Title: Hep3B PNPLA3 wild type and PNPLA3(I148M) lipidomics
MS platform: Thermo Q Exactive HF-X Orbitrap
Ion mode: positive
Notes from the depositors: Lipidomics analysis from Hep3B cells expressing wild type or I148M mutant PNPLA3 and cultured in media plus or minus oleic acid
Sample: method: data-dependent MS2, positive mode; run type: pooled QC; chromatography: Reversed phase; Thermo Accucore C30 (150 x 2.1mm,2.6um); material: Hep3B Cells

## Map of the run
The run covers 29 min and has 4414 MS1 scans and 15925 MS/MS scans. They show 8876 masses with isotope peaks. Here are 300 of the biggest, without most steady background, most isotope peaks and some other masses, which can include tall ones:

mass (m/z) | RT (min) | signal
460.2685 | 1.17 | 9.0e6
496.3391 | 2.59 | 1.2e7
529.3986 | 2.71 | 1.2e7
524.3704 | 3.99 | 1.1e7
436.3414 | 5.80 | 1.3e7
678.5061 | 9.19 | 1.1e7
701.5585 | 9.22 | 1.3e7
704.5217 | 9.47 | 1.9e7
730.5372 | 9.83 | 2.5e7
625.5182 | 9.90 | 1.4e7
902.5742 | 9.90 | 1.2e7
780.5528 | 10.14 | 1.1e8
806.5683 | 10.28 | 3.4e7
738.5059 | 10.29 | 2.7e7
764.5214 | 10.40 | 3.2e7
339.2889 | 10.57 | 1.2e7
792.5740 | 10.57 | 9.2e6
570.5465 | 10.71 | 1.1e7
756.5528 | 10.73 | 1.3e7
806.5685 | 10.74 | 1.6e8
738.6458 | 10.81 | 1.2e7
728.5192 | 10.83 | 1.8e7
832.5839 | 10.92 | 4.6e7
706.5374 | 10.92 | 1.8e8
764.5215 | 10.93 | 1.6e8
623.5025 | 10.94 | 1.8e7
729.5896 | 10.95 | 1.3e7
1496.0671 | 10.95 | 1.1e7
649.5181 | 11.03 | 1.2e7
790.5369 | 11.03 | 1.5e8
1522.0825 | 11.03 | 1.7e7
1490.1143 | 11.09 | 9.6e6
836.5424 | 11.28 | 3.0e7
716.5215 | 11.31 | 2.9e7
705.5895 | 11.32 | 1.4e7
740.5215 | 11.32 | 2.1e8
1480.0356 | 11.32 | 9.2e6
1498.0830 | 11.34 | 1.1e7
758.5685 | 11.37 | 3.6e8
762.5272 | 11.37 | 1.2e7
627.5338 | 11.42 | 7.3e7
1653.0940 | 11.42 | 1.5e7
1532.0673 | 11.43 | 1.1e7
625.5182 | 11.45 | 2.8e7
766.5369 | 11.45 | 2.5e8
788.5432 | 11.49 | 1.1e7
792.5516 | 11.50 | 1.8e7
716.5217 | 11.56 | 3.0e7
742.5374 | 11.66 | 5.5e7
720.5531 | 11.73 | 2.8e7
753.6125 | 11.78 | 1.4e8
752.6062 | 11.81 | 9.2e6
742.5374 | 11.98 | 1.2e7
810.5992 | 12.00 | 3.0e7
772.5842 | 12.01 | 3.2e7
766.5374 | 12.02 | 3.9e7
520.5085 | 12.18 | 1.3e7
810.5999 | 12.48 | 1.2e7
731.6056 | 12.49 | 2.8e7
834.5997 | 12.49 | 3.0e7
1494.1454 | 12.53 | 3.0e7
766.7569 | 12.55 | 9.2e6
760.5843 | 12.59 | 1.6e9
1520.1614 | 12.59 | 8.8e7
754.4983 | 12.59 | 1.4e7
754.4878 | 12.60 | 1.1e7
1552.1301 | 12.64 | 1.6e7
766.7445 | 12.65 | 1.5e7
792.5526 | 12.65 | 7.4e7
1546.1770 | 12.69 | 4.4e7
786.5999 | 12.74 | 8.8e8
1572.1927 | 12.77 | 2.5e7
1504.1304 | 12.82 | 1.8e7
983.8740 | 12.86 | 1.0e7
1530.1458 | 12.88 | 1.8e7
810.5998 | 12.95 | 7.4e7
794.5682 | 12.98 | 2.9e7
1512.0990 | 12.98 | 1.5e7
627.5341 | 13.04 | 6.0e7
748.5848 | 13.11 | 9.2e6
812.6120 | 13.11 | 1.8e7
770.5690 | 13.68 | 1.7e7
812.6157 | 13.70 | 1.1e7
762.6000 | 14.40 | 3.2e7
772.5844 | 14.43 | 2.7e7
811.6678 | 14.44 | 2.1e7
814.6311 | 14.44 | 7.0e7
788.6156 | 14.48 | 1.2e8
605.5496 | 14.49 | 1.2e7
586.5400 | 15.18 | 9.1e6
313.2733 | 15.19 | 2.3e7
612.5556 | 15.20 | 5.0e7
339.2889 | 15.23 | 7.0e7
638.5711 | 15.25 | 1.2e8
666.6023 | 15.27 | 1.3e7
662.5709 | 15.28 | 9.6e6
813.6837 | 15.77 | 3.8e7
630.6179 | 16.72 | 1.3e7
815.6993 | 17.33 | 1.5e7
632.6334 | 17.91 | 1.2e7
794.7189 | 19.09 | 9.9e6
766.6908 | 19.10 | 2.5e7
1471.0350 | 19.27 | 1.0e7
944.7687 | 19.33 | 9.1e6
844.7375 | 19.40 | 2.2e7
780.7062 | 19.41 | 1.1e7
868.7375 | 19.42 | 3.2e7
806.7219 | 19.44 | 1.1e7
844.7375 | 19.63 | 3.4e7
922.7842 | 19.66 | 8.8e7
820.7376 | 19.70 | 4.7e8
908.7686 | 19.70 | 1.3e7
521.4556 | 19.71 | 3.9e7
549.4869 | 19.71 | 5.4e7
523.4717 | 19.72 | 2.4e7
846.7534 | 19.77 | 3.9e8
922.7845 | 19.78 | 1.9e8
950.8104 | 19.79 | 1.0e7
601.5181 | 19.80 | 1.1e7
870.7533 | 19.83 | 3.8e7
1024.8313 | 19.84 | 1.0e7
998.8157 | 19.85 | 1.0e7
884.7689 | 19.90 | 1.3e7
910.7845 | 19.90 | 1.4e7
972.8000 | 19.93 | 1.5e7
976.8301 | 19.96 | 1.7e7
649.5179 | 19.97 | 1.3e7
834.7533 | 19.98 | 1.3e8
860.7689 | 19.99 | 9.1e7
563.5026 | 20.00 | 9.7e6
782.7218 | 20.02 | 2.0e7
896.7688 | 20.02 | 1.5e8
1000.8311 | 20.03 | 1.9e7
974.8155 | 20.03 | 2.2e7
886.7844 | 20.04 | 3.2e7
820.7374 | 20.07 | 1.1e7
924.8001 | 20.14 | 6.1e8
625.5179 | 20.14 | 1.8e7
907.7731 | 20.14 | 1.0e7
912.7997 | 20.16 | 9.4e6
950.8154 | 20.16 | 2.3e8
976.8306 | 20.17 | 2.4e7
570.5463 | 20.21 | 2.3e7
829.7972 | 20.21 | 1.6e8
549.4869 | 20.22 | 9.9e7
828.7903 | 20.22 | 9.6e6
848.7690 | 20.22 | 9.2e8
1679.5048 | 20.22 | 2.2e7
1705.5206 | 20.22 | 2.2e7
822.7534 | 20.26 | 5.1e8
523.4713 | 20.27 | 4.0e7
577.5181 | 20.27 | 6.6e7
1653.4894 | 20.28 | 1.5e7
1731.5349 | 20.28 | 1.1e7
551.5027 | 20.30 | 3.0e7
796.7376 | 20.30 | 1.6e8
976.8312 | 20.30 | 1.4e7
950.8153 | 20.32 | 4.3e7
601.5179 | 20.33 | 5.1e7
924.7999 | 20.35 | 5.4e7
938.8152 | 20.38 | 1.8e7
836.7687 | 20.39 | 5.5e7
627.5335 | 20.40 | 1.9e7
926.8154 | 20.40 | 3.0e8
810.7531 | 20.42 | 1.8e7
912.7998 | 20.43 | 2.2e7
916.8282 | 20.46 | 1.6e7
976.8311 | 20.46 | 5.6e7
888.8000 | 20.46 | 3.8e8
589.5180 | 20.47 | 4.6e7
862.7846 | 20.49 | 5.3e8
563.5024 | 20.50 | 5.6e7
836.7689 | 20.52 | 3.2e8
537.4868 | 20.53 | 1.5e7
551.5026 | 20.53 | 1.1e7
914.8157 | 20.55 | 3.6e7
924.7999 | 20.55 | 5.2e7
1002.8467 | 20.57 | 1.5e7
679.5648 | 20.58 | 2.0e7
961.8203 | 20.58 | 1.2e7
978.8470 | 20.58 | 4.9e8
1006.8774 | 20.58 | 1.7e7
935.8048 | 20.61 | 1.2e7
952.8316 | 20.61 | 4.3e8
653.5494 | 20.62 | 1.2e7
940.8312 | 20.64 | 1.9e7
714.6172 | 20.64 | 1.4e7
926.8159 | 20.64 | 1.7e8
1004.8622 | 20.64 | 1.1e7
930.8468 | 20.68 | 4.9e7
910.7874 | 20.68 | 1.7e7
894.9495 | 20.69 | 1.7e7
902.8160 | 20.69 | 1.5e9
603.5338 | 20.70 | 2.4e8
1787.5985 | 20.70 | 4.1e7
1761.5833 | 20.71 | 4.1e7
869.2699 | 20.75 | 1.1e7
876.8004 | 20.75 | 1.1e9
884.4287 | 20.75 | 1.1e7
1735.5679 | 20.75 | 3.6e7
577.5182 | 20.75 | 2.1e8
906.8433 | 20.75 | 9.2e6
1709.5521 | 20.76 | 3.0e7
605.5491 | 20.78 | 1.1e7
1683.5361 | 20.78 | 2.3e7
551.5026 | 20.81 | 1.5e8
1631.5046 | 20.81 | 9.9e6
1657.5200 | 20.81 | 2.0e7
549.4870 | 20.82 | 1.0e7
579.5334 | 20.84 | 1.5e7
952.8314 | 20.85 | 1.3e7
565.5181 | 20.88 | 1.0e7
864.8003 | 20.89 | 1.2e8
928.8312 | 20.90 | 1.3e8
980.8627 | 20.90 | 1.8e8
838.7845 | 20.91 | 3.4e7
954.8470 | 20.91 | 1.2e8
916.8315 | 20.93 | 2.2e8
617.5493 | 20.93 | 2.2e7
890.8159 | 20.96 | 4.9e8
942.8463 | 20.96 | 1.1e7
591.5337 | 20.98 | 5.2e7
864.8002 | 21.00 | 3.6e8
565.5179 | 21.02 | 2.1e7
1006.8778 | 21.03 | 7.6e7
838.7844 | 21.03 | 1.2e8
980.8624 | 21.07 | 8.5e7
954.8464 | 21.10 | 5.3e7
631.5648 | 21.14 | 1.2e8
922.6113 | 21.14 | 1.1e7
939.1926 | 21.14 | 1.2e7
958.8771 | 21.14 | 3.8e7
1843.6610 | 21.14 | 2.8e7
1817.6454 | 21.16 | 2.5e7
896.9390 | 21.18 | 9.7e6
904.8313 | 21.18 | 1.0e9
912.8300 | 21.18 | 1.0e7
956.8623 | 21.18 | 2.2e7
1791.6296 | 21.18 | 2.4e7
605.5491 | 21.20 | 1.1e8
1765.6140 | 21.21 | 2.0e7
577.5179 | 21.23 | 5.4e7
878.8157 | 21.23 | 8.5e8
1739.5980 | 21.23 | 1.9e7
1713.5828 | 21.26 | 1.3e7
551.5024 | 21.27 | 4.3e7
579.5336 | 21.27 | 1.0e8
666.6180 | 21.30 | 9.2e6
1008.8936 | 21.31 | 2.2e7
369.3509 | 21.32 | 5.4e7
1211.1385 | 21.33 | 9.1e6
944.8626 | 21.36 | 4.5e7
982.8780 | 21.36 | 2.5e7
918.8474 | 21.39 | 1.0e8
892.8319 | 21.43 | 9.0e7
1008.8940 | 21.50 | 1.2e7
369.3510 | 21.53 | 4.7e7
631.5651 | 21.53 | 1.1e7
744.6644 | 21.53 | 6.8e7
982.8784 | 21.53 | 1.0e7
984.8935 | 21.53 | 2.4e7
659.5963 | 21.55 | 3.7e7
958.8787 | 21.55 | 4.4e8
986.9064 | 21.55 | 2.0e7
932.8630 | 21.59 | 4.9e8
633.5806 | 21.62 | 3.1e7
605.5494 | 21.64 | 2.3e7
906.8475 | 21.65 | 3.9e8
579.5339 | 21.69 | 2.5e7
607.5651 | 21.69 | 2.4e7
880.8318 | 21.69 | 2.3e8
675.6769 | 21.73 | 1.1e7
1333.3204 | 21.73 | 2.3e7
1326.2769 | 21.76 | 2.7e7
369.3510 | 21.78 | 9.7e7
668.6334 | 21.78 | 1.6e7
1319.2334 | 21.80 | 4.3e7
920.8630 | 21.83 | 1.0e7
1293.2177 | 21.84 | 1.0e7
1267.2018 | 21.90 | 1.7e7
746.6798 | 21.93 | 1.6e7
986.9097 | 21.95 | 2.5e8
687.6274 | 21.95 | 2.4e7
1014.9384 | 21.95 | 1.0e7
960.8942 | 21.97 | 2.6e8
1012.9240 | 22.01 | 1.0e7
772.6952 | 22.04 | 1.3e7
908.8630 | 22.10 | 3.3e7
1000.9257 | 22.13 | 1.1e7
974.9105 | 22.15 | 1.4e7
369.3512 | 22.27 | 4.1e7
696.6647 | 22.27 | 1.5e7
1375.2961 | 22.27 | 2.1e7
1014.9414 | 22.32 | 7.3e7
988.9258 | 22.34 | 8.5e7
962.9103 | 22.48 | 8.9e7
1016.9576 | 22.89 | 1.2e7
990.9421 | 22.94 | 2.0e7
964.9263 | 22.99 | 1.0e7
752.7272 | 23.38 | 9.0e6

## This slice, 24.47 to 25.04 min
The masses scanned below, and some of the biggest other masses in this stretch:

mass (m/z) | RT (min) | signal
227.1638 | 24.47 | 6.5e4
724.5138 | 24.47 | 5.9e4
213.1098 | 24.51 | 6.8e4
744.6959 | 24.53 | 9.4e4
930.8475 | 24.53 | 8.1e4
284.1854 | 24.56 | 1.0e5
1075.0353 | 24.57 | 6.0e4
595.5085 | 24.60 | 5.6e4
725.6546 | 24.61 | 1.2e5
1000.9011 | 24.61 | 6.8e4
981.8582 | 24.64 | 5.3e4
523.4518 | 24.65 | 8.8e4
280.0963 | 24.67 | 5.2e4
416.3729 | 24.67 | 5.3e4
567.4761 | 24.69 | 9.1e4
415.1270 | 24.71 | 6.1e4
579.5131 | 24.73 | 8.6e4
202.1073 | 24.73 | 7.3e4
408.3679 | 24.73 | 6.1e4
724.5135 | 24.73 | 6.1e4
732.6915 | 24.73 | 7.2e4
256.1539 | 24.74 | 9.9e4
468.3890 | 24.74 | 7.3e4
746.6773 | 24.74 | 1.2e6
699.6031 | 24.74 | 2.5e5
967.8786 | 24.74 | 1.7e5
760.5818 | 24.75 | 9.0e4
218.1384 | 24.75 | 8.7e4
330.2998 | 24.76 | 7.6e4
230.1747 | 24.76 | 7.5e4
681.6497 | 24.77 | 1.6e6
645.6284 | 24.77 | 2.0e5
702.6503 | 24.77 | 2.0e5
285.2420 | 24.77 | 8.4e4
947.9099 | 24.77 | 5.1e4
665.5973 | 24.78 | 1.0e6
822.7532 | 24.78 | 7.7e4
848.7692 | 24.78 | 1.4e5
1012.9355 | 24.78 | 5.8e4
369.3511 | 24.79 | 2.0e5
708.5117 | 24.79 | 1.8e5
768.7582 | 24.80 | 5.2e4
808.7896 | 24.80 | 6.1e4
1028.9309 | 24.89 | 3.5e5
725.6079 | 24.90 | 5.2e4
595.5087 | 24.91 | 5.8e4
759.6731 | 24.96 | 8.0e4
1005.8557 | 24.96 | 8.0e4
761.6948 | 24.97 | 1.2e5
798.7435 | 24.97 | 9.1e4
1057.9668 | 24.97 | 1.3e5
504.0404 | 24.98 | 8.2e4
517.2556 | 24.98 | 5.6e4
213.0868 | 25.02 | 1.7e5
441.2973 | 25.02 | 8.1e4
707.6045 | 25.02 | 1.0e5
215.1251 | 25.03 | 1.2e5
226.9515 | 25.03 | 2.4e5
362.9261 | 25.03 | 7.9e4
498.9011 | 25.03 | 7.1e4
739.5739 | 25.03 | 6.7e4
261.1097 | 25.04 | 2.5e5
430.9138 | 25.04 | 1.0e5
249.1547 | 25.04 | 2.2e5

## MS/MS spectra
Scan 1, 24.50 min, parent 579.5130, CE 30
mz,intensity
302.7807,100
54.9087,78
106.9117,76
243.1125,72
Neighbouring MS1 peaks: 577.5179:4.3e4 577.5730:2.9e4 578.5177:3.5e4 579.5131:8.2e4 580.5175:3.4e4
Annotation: Reads as inorganic or metal-containing ion. Estimated probability 0.65.

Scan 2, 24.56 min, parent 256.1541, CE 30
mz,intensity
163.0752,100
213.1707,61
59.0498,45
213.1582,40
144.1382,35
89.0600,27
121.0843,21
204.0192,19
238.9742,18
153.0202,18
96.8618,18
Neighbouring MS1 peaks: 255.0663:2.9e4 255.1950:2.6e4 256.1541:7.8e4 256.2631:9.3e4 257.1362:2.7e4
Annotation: Tentative composition C13H22NO4+. Estimated probability 0.59. The spectrum may be mixed.
Peak formulas, by exact mass:
- 163.0752: C10H11O2+
- 144.1382: C8H18NO+
- 89.0600: C4H9O2+
- 59.0498: C3H7O+

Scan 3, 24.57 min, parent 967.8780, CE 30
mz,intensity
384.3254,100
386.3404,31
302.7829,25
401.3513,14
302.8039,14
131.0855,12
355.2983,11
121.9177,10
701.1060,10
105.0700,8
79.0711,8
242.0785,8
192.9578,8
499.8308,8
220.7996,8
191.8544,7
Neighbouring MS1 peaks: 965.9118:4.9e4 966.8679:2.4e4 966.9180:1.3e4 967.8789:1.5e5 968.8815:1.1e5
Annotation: No confident formula. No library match.

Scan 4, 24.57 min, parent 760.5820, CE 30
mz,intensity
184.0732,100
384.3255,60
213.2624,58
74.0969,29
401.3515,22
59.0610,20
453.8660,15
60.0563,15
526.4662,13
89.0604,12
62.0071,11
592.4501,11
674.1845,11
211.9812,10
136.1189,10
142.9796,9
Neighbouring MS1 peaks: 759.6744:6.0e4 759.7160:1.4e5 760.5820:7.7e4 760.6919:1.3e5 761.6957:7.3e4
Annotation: No confident formula. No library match. The spectrum may be mixed.

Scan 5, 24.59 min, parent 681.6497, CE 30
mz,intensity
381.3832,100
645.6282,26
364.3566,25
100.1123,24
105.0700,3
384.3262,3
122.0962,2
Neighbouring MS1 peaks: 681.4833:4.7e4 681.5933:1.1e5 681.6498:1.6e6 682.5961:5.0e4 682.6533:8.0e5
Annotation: Ion formula C42H85N2O4+; adduct and structure open.

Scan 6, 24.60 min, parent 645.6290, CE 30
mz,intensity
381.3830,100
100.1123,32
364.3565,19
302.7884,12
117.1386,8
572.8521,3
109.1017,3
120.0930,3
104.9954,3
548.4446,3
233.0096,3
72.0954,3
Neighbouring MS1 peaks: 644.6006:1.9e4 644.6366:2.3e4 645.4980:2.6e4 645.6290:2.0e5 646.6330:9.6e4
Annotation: Ion formula C42H81N2O2+; adduct and structure open.

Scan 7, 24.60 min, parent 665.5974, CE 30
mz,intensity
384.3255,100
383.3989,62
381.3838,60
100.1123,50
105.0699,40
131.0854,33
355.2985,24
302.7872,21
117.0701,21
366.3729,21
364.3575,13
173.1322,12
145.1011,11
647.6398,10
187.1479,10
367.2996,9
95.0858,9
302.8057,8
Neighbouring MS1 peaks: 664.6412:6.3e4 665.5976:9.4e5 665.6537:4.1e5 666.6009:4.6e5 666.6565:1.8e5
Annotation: No confident formula. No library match.

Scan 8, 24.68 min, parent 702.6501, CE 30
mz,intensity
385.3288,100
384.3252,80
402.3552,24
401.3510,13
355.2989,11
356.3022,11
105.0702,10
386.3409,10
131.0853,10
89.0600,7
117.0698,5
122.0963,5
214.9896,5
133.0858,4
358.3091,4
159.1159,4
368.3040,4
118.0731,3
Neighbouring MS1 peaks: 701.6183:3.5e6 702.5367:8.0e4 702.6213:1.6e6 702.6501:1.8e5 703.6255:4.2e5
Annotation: No confident formula. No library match. The spectrum may be mixed.

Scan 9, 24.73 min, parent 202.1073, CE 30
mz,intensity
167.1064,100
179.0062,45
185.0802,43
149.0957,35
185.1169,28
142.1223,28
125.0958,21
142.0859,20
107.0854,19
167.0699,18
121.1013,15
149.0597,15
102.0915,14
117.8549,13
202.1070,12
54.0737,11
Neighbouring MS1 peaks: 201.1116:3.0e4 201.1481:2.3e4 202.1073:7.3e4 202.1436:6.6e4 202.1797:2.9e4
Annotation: Tentative composition C9H16NO4+. The call may need more than this one scan. The spectrum may be mixed.

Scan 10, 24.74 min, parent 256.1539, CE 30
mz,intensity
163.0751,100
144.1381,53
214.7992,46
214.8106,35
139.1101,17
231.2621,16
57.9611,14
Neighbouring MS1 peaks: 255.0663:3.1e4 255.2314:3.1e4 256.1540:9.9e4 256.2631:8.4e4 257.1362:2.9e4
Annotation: Ion formula C13H22NO4+; adduct and structure open. Another ion of the same compound would help confirm this. Estimated probability 0.98.
Peak formulas, by exact mass:
- 163.0751: C10H11O2+

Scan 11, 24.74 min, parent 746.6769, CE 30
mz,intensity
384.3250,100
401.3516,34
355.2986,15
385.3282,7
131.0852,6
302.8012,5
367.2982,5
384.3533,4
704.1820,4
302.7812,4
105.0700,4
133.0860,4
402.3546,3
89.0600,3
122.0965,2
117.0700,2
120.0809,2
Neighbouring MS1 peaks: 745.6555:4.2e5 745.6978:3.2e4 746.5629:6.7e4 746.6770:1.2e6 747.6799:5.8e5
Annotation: Formula candidates: C44H93NO5P+, score 0.12. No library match.

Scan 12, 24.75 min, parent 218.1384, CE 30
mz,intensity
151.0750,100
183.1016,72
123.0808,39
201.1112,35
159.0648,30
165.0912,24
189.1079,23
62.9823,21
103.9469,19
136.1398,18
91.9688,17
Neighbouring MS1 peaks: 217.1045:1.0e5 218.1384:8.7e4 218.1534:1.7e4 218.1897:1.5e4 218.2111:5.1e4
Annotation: Ion formula C10H20NO4+; adduct and structure open. Estimated probability 0.99.
Peak formulas, by exact mass:
- 183.1016: C10H15O3+ (H2O + NH3 lost)
- 165.0912: C10H13O2+ (2 H2O + NH3 lost)
- 159.0648: C7H11O4+ (C3H9N lost)
- 151.0750: C9H11O2+
- 123.0808: C8H11O+

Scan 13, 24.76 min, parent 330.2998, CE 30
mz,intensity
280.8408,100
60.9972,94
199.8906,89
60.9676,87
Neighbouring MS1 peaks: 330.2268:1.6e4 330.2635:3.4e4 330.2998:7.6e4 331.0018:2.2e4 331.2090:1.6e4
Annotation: Tentative composition C19H40NO3+. Much of the strong signal is not assigned to this ion.

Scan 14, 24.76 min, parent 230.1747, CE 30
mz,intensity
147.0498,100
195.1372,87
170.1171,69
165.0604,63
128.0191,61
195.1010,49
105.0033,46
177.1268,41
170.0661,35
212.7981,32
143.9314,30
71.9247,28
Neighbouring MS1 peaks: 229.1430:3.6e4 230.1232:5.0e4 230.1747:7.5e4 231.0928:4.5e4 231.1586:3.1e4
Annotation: Tentative composition C12H24NO3+. The call may need more than this one scan. Much of the strong signal is not assigned to this ion. The spectrum may be mixed.

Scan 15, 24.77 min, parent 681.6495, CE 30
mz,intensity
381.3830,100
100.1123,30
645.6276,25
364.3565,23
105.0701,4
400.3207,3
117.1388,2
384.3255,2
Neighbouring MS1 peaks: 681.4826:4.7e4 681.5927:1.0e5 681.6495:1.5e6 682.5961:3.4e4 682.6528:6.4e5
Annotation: Ion formula C42H85N2O4+; adduct and structure open.

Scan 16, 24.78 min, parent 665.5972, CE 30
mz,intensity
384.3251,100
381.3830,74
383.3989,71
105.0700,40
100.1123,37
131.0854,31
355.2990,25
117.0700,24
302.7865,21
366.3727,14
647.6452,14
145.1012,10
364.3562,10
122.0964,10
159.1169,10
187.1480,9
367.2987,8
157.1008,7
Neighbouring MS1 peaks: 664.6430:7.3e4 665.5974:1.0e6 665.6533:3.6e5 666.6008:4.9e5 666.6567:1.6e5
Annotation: No confident formula. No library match.

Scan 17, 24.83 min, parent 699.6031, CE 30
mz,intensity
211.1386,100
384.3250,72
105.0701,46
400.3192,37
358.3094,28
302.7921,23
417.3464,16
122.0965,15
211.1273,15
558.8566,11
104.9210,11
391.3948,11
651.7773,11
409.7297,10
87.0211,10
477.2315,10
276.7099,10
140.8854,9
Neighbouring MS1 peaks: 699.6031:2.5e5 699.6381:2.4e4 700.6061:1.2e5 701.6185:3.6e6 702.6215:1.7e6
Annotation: No confident formula. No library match.

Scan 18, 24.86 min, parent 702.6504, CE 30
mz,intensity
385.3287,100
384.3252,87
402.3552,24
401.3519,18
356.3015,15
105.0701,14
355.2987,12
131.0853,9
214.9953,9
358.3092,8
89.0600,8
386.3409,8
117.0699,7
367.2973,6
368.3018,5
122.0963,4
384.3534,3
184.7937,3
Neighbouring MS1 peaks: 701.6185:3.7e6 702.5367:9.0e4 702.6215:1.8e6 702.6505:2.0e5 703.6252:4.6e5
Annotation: No confident formula. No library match. The spectrum may be mixed.

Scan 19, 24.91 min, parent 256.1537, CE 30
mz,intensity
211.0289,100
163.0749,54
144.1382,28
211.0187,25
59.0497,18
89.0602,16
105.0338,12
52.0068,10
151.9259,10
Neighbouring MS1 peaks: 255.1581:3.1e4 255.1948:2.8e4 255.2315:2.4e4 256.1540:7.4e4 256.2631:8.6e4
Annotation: Ion formula C13H22NO4+; adduct and structure open. Another ion of the same compound would help confirm this. The spectrum may be mixed.

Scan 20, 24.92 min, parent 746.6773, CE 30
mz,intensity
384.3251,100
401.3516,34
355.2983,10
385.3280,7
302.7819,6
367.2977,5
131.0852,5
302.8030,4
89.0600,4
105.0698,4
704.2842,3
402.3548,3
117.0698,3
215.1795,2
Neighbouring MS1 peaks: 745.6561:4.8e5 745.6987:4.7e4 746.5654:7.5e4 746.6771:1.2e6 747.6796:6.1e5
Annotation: Formula candidates: C44H93NO5P+, score 0.40. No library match.

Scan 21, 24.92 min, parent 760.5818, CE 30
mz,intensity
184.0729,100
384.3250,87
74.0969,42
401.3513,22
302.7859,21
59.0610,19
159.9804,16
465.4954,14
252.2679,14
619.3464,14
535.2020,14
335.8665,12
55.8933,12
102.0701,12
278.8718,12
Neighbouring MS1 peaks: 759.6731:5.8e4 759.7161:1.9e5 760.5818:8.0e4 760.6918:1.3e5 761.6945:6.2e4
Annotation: No confident formula. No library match. The spectrum may be mixed.

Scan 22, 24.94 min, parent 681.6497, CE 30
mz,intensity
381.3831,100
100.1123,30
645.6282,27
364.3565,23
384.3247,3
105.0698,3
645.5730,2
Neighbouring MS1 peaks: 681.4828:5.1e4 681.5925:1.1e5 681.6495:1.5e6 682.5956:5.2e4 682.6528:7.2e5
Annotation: Ion formula C42H85N2O4+; adduct and structure open.

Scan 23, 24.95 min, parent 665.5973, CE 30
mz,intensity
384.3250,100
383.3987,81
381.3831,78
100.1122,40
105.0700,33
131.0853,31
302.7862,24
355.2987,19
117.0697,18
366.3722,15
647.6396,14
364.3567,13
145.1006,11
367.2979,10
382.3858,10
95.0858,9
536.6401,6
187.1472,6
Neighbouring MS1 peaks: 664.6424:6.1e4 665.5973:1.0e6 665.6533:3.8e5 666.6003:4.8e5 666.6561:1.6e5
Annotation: No confident formula. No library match.

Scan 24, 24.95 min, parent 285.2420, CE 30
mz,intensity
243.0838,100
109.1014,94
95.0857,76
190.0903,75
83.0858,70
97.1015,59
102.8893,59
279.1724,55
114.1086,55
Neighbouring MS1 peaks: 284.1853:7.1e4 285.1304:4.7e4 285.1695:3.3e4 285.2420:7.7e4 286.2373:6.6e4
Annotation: Tentative composition C17H33O3+. The spectrum may be mixed.

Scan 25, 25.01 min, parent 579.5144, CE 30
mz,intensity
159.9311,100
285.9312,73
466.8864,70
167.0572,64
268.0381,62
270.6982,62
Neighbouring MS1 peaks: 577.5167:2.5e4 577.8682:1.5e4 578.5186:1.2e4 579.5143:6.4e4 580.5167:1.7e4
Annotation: Reads as inorganic or metal-containing ion. Estimated probability 0.65.

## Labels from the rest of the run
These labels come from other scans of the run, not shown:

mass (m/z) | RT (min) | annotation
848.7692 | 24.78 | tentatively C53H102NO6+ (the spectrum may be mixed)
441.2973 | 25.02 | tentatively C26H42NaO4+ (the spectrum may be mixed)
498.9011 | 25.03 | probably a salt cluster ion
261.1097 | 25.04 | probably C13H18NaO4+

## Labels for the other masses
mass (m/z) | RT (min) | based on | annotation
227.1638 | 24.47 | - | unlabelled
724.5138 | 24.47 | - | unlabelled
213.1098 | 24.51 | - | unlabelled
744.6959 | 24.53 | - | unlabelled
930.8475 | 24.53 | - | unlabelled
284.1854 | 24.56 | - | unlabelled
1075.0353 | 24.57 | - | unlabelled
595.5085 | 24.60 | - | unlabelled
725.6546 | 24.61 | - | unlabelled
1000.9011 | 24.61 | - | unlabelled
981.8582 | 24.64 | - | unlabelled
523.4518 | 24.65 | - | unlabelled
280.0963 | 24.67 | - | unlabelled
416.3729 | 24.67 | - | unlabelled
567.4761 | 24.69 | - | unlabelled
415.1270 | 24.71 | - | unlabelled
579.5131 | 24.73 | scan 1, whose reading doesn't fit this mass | unlabelled
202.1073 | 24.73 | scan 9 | tentatively C9H16NO4+ (the spectrum may be mixed)
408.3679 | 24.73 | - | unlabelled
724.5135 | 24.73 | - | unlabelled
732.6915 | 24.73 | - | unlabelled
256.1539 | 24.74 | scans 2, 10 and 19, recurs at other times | tentatively C13H22NO4+ (the spectrum may be mixed) (perhaps background, or a peak's tail)
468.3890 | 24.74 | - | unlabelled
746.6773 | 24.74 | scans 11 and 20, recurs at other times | unlabelled (perhaps background, or a peak's tail)
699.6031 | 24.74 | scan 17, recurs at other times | unlabelled (perhaps background, or a peak's tail)
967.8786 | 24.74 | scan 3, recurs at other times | unlabelled (perhaps background, or a peak's tail)
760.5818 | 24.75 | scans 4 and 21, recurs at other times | unlabelled (perhaps background, or a peak's tail)
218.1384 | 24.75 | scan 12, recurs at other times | C10H20NO4+ (perhaps background, or a peak's tail)
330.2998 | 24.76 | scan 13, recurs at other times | tentatively C19H40NO3+ (the spectrum may be mixed) (perhaps background, or a peak's tail)
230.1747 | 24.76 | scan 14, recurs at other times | tentatively C12H24NO3+ (the spectrum may be mixed) (perhaps background, or a peak's tail)
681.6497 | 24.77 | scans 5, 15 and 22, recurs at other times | probably C42H85N2O4+ (perhaps background, or a peak's tail)
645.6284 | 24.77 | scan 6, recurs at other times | probably C42H81N2O2+ (perhaps background, or a peak's tail)
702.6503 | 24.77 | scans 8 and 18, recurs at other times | unlabelled (perhaps background, or a peak's tail)
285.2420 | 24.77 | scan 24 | tentatively C17H33O3+ (the spectrum may be mixed)
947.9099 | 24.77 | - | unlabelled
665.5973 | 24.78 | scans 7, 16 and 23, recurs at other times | unlabelled (perhaps background, or a peak's tail)
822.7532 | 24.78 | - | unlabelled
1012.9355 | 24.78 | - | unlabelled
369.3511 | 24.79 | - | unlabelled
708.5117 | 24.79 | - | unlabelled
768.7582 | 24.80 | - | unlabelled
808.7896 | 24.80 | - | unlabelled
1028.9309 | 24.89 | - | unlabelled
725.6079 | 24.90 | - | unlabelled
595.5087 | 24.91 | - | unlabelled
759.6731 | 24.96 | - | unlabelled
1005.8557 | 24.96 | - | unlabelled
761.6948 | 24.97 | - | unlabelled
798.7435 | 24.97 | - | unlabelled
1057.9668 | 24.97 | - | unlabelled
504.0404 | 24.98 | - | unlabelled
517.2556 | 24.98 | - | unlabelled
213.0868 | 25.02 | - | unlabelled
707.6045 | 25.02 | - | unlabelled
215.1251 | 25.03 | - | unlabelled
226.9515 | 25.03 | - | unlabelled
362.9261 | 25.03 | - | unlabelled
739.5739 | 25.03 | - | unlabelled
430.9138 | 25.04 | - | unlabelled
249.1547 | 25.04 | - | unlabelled